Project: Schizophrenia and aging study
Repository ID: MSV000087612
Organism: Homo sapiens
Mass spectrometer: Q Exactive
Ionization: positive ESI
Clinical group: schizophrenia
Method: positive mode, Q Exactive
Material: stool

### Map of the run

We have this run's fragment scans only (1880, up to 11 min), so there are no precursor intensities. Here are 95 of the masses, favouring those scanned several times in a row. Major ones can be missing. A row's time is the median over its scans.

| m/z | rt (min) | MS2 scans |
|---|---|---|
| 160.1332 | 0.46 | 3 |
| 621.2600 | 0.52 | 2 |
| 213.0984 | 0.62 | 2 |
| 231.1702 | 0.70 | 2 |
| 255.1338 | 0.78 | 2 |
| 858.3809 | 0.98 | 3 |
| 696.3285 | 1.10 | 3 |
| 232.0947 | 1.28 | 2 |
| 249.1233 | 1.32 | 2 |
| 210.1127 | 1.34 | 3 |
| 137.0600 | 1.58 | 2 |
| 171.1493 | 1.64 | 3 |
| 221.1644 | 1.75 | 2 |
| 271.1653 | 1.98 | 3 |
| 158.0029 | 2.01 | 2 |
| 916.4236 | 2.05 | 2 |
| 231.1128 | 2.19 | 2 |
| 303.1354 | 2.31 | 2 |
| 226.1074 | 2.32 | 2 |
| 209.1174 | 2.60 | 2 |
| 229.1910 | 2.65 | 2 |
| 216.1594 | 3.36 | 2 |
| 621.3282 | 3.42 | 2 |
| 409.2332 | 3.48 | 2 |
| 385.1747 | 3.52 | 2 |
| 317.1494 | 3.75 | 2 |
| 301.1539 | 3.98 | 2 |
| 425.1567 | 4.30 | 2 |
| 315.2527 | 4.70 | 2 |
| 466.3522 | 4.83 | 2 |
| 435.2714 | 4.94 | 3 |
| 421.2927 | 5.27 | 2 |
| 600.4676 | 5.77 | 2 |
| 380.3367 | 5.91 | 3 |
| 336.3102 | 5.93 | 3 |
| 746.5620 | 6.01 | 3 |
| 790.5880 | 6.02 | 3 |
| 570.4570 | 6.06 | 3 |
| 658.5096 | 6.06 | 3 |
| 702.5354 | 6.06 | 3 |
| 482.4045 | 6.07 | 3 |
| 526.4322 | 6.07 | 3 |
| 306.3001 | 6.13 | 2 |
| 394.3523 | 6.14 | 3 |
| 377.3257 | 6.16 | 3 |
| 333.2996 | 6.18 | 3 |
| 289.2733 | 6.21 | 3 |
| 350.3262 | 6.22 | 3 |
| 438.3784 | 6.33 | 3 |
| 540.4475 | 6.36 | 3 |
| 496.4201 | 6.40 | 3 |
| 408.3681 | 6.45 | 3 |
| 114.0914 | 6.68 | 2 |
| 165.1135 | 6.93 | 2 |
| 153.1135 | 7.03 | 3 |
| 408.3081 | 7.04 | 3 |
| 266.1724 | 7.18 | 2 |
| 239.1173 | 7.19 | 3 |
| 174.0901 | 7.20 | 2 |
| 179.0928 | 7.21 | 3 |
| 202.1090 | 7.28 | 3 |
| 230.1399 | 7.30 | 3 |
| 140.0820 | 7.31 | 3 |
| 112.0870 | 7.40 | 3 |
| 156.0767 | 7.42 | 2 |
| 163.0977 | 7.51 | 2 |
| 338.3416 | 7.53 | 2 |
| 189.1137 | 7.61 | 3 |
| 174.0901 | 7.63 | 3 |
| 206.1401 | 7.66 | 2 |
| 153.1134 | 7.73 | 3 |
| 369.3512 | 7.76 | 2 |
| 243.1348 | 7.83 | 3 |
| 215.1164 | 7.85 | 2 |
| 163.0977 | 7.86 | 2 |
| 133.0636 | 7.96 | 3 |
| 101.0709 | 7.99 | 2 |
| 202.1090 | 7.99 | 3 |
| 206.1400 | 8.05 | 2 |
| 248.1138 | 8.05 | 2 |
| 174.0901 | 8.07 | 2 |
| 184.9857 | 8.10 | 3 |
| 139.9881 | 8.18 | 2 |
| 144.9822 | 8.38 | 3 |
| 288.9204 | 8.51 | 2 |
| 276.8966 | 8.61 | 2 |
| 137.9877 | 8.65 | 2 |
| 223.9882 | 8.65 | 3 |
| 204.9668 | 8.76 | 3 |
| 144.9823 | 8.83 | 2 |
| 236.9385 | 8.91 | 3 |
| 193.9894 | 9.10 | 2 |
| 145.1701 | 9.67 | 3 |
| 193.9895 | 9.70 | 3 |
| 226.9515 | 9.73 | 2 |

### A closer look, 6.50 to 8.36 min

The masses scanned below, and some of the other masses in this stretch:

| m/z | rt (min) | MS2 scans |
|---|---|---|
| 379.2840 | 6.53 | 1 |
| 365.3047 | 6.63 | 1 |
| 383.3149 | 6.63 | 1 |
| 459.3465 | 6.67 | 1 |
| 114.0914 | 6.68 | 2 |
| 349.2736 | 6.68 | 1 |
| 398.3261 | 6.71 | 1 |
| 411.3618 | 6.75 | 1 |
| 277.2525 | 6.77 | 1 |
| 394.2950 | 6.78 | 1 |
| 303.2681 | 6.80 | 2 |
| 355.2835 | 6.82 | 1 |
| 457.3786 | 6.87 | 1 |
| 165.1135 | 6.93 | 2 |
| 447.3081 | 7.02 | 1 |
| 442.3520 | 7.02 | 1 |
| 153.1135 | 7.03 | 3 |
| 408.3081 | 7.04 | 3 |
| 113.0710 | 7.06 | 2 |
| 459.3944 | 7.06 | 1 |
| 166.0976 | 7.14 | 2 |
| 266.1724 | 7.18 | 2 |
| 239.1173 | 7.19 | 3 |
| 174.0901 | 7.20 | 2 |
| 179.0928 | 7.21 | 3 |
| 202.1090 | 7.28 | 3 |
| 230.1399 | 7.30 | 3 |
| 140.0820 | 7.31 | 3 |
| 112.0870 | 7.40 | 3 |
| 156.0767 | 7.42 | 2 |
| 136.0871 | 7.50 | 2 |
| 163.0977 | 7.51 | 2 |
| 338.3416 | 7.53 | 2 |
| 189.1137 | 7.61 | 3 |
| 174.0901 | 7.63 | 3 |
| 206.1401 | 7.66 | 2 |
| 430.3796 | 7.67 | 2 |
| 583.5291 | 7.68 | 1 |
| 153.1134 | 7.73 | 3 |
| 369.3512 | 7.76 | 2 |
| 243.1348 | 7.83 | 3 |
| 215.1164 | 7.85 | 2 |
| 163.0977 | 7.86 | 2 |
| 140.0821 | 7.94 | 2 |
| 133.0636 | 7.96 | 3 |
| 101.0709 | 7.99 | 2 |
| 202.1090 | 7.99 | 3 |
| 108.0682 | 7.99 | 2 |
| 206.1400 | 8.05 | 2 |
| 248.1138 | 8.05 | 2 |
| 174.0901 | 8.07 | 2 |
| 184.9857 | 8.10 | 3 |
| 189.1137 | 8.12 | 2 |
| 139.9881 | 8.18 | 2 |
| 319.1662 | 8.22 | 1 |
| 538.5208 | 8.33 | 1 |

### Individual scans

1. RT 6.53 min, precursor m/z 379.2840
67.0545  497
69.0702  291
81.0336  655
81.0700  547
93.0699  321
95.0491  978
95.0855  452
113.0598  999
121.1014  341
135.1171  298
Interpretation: Tentative composition C23H39O4+. Estimated probability 0.71.
Fragment ions:
  67.0545 C5H7+
  69.0702 C5H9+
  81.0336 C5H5O+
  81.0700 C6H9+
  93.0699 C7H9+
  95.0491 C6H7O+
  95.0855 C7H11+
  113.0598 C6H9O2+
  121.1014 C9H13+
  135.1171 C10H15+
Candidates for C23H38O4 [M+H]+, with the chance of each:
  Persenone A, CCCCCC=CCC=CCCCCCC=CC(=O)CC(O)COC(C)=O, p=0.49
  other, p=0.51

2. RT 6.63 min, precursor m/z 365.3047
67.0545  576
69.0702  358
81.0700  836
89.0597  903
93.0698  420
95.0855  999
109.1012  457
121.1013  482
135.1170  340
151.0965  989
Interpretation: Composition C23H41O3+; not identified further. Estimated probability 0.99.
Fragment ions:
  67.0545 C5H7+
  69.0702 C5H9+
  81.0700 C6H9+
  93.0698 C7H9+
  95.0855 C7H11+
  109.1012 C8H13+
  121.1013 C9H13+
  135.1170 C10H15+

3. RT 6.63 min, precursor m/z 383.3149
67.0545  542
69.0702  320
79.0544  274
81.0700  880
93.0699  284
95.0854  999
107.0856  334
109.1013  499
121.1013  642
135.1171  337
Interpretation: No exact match. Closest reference: MG 18:3 ([M+H]+ 353.2686), shifted by +30.0470 (+C2H6). So [M+H]+ of C23H42O4. Treat the relationship as a lead only.
Fragment ions:
  67.0545 C5H7+
  69.0702 C5H9+
  79.0544 C6H7+
  81.0700 C6H9+
  93.0699 C7H9+
  95.0854 C7H11+
  107.0856 C8H11+
  109.1013 C8H13+
  121.1013 C9H13+
  135.1171 C10H15+

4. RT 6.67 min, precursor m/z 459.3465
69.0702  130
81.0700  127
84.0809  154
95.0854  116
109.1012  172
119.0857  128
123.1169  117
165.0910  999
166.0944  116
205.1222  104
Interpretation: Formula only (level 4): ion C29H47O4+; adduct uncertain.
Fragment ions:
  69.0702 C5H9+
  81.0700 C6H9+
  95.0854 C7H11+
  109.1012 C8H13+
  119.0857 C9H11+
  123.1169 C9H15+
  165.0910 C10H13O2+
  205.1222 C13H17O2+

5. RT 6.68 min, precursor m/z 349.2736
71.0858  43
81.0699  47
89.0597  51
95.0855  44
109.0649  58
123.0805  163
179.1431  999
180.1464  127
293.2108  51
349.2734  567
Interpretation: Composition C22H37O3+; not identified further. Estimated probability 1.00.
Fragment ions:
  71.0858 C5H11+
  81.0699 C6H9+
  95.0855 C7H11+
  109.0649 C7H9O+
  123.0805 C8H11O+
  179.1431 C12H19O+
  293.2108 C18H29O3+ loss of C4H8
  349.2734 precursor

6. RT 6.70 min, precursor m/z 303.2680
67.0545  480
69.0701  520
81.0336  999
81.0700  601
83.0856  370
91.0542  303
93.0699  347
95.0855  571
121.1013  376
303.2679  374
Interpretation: Composition C21H35O+; not identified further. Estimated probability 1.00.
Fragment ions:
  67.0545 C5H7+
  69.0701 C5H9+
  81.0336 C5H5O+
  81.0700 C6H9+
  83.0856 C6H11+
  91.0542 C7H7+
  93.0699 C7H9+
  95.0855 C7H11+
  121.1013 C9H13+
  303.2679 precursor

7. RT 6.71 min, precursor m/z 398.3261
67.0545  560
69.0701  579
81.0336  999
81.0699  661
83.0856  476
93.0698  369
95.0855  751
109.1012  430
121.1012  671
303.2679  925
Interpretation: Ion C23H44NO4+, likely [M+NH4]+ of C23H40O4; structure open. Estimated probability 0.99.
Fragment ions:
  67.0545 C5H7+
  69.0701 C5H9+
  81.0336 C5H5O+
  81.0699 C6H9+
  83.0856 C6H11+
  93.0698 C7H9+
  95.0855 C7H11+
  109.1012 C8H13+
  121.1012 C9H13+
  303.2679 C21H35O+
Candidates for C23H40O4 [M+NH4]+, with the chance of each:
  Persin, CCCCCC=CCC=CCCCCCCCC(=O)CC(O)COC(C)=O, p=0.20
  other, p=0.80

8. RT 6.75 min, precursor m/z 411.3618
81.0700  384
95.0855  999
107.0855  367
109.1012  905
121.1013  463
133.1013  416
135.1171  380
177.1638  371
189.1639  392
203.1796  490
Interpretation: Composition C29H47O+; not identified further. Estimated probability 1.00.
Fragment ions:
  81.0700 C6H9+
  95.0855 C7H11+
  107.0855 C8H11+
  109.1012 C8H13+
  121.1013 C9H13+
  133.1013 C10H13+
  135.1171 C10H15+
  177.1638 C13H21+
  189.1639 C14H21+
  203.1796 C15H23+

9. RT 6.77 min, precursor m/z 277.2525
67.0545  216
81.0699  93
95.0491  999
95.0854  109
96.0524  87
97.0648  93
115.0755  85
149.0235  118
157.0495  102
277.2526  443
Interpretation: Composition C19H33O+; not identified further. Estimated probability 1.00.
Fragment ions:
  67.0545 C5H7+
  81.0699 C6H9+
  95.0491 C6H7O+
  95.0854 C7H11+
  97.0648 C6H9O+
  277.2526 precursor
Candidates, with the chance of each:
  1-(furan-2-yl)pentadecan-1-ol, CCCCCCCCCCCCCCC(O)c1ccco1 as [M+H-H2O]+, p=0.08
  2-[(E)-pentadec-1-enyl]furan, CCCCCCCCCCCCCC=Cc1ccco1 as [M+H]+, p=0.06
  other, p=0.86

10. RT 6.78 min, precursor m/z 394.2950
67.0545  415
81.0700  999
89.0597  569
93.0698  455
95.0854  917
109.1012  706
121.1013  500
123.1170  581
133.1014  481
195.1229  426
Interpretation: Ion C23H40NO4+, likely [M+NH4]+ of C23H36O4; structure open. Estimated probability 0.98.
Fragment ions:
  67.0545 C5H7+
  81.0700 C6H9+
  93.0698 C7H9+
  95.0854 C7H11+
  109.1012 C8H13+
  121.1013 C9H13+
  123.1170 C9H15+
  133.1014 C10H13+

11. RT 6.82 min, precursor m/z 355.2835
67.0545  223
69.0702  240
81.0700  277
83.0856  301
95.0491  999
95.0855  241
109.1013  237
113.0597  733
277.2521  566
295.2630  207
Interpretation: Ion C21H39O4+, likely [M+H]+ of C21H38O4; structure open. Estimated probability 0.84.
Fragment ions:
  67.0545 C5H7+
  69.0702 C5H9+
  81.0700 C6H9+
  83.0856 C6H11+
  95.0491 C6H7O+
  95.0855 C7H11+
  109.1013 C8H13+
  113.0597 C6H9O2+
  277.2521 C19H33O+ loss of C2H6O3
  295.2630 C19H35O2+ loss of C2H4O2
Candidates for C21H38O4 [M+H]+, with the chance of each:
  Persenone B, CCCCCCCCCCCCCC=CC(=O)CC(O)COC(C)=O, p=0.21
  other, p=0.79

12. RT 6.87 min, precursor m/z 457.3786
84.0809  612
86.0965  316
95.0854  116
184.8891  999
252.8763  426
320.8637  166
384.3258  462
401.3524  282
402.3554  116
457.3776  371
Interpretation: Fragments with one fitting formula: 95.0854 C7H11+, 86.0965 C5H12N+, 84.0809 C5H10N+. Commonly read as 86.0965 (leucine or isoleucine immonium), 84.0809 (lysine or pipecolate immonium), though other structures fit. Formula: undetermined. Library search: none.

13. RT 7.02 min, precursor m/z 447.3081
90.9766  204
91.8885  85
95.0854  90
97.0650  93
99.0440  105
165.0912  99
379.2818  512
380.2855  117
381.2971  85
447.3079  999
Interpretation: Ion C25H44NaO5+, likely [M+Na]+ of C25H44O5; structure open. Another ion of the same compound would help confirm this. Estimated probability 0.91.
Fragment ions:
  95.0854 C7H11+
  97.0650 C6H9O+
  99.0440 C5H7O2+
  165.0912 C10H13O2+
  379.2818 C21H40NaO4+ loss of C4H4O
  381.2971 C21H42NaO4+ loss of C4H2O
  447.3079 precursor

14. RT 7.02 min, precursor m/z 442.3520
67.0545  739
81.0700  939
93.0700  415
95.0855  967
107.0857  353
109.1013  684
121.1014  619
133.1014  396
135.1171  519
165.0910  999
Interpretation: Appears at about the same time as scan 13, and together they fit one molecule, C25H44O5, as [M+Na]+ there and [M+NH4]+ here. So this ion is probably C25H48NO5+.
Fragment ions:
  67.0545 C5H7+
  81.0700 C6H9+
  93.0700 C7H9+
  95.0855 C7H11+
  107.0857 C8H11+
  109.1013 C8H13+
  121.1014 C9H13+
  133.1014 C10H13+
  135.1171 C10H15+
  165.0910 C10H13O2+

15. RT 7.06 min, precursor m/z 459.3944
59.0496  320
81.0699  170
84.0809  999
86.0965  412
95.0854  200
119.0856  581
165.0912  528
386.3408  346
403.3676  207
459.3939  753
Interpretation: Tentative composition C29H51N2O2+. This scan alone may not settle the call. Estimated probability 0.79.
Fragment ions:
  59.0496 C3H7O+
  81.0699 C6H9+
  84.0809 C5H10N+
  86.0965 C5H12N+
  95.0854 C7H11+
  119.0856 C9H11+
  165.0912 C10H13O2+
  386.3408 C26H44NO+ loss of C3H7NO
  403.3676 C26H47N2O+ loss of C3H4O
  459.3939 precursor

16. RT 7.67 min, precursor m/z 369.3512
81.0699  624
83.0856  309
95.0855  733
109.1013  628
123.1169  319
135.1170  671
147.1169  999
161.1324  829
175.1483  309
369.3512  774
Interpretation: Composition C27H45+; not identified further. Estimated probability 1.00. Likely class: Steroids and steroid derivatives.
Fragment ions:
  81.0699 C6H9+
  83.0856 C6H11+
  95.0855 C7H11+
  109.1013 C8H13+
  123.1169 C9H15+
  135.1170 C10H15+
  147.1169 C11H15+
  161.1324 C12H17+
  175.1483 C13H19+
  369.3512 precursor

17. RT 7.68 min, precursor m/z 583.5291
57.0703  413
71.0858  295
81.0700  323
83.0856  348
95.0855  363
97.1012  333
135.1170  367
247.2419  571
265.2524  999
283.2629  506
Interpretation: Tentative composition C36H71O5+. Estimated probability 0.89.
Fragment ions:
  57.0703 C4H9+
  71.0858 C5H11+
  81.0700 C6H9+
  83.0856 C6H11+
  95.0855 C7H11+
  97.1012 C7H13+
  135.1170 C10H15+
  247.2419 C18H31+
  265.2524 C18H33O+
  283.2629 C18H35O2+

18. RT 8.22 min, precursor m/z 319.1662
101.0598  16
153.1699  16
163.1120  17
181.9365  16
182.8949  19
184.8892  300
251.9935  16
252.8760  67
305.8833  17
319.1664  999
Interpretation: Fragments with one fitting formula: 163.1120 C11H15O+, 101.0598 C5H9O2+. Formula: undetermined. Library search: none.

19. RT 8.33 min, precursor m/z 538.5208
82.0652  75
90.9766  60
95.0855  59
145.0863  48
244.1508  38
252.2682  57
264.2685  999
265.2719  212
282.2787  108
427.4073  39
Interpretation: [M+H]+ of Cer 18:1;O2/16:0, C34H67NO3 (rule-based lipid annotation).
Fragment ions:
  82.0652 C5H8N+
  95.0855 C7H11+
  145.0863 C7H13O3+
  252.2682 C17H34N+
  264.2685 C18H34N+
  282.2787 C18H36NO+

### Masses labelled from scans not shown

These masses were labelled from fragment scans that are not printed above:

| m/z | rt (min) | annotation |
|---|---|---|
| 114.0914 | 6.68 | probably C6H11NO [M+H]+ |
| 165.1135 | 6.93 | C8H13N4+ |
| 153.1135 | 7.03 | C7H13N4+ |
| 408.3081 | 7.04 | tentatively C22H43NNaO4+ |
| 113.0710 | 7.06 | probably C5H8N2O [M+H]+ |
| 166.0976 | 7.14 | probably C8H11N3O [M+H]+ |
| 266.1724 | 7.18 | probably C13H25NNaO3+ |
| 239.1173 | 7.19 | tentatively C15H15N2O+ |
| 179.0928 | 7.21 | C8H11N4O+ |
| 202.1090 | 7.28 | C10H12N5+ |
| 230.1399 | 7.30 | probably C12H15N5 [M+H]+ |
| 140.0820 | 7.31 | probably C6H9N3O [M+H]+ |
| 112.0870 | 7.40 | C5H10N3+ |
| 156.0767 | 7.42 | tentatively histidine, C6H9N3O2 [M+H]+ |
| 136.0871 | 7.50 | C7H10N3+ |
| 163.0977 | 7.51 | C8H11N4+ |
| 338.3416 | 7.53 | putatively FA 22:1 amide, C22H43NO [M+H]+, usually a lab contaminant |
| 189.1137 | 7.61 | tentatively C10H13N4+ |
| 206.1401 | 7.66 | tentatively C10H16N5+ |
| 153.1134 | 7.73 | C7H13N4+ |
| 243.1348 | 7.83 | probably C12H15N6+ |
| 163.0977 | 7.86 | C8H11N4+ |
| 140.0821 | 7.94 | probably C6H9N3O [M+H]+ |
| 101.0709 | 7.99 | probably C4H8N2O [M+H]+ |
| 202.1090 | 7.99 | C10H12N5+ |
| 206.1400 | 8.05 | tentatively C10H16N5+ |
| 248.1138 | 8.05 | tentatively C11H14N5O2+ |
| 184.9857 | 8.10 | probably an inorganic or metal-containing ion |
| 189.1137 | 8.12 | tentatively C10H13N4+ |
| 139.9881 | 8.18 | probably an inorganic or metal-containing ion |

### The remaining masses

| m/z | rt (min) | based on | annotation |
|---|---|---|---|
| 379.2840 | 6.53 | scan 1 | tentatively C23H39O4+ |
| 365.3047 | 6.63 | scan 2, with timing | probably [M+H-H2O]+ of the molecule that gives 383.3149 (C23H42O4) |
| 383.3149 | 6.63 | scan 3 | probably C23H42O4 [M+H]+ |
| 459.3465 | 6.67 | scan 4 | C29H47O4+ |
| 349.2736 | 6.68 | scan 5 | C22H37O3+ |
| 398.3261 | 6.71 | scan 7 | probably C23H40O4 [M+NH4]+ |
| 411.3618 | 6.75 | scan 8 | C29H47O+ |
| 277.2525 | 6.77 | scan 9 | C19H33O+ |
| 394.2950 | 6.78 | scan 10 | probably C23H36O4 [M+NH4]+ |
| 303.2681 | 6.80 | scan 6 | C21H35O+ |
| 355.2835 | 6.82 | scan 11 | probably C21H38O4 [M+H]+ |
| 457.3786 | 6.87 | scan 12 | no label |
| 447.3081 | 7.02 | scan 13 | probably C25H44O5 [M+Na]+ |
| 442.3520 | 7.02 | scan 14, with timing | probably [M+NH4]+ of the molecule that gives 447.3081 (C25H44O5) |
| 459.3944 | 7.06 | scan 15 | tentatively C29H51N2O2+ |
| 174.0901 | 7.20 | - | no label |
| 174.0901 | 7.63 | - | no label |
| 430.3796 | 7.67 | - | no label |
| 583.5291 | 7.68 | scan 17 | tentatively C36H71O5+ |
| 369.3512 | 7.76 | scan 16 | C27H45+ |
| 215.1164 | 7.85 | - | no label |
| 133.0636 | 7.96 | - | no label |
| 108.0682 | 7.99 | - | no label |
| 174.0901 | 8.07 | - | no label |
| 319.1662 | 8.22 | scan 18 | no label |
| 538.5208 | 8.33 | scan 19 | Cer 18:1;O2/16:0, C34H67NO3 [M+H]+ |

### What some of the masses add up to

- At 6.63 min, 2 masses probably come from one molecule, C23H42O4: 383.3149 [M+H]+ and 365.3047 [M+H-H2O]+.
- At 7.02 min, 2 masses probably come from one molecule, C25H44O5: 447.3081 [M+Na]+ and 442.3520 [M+NH4]+.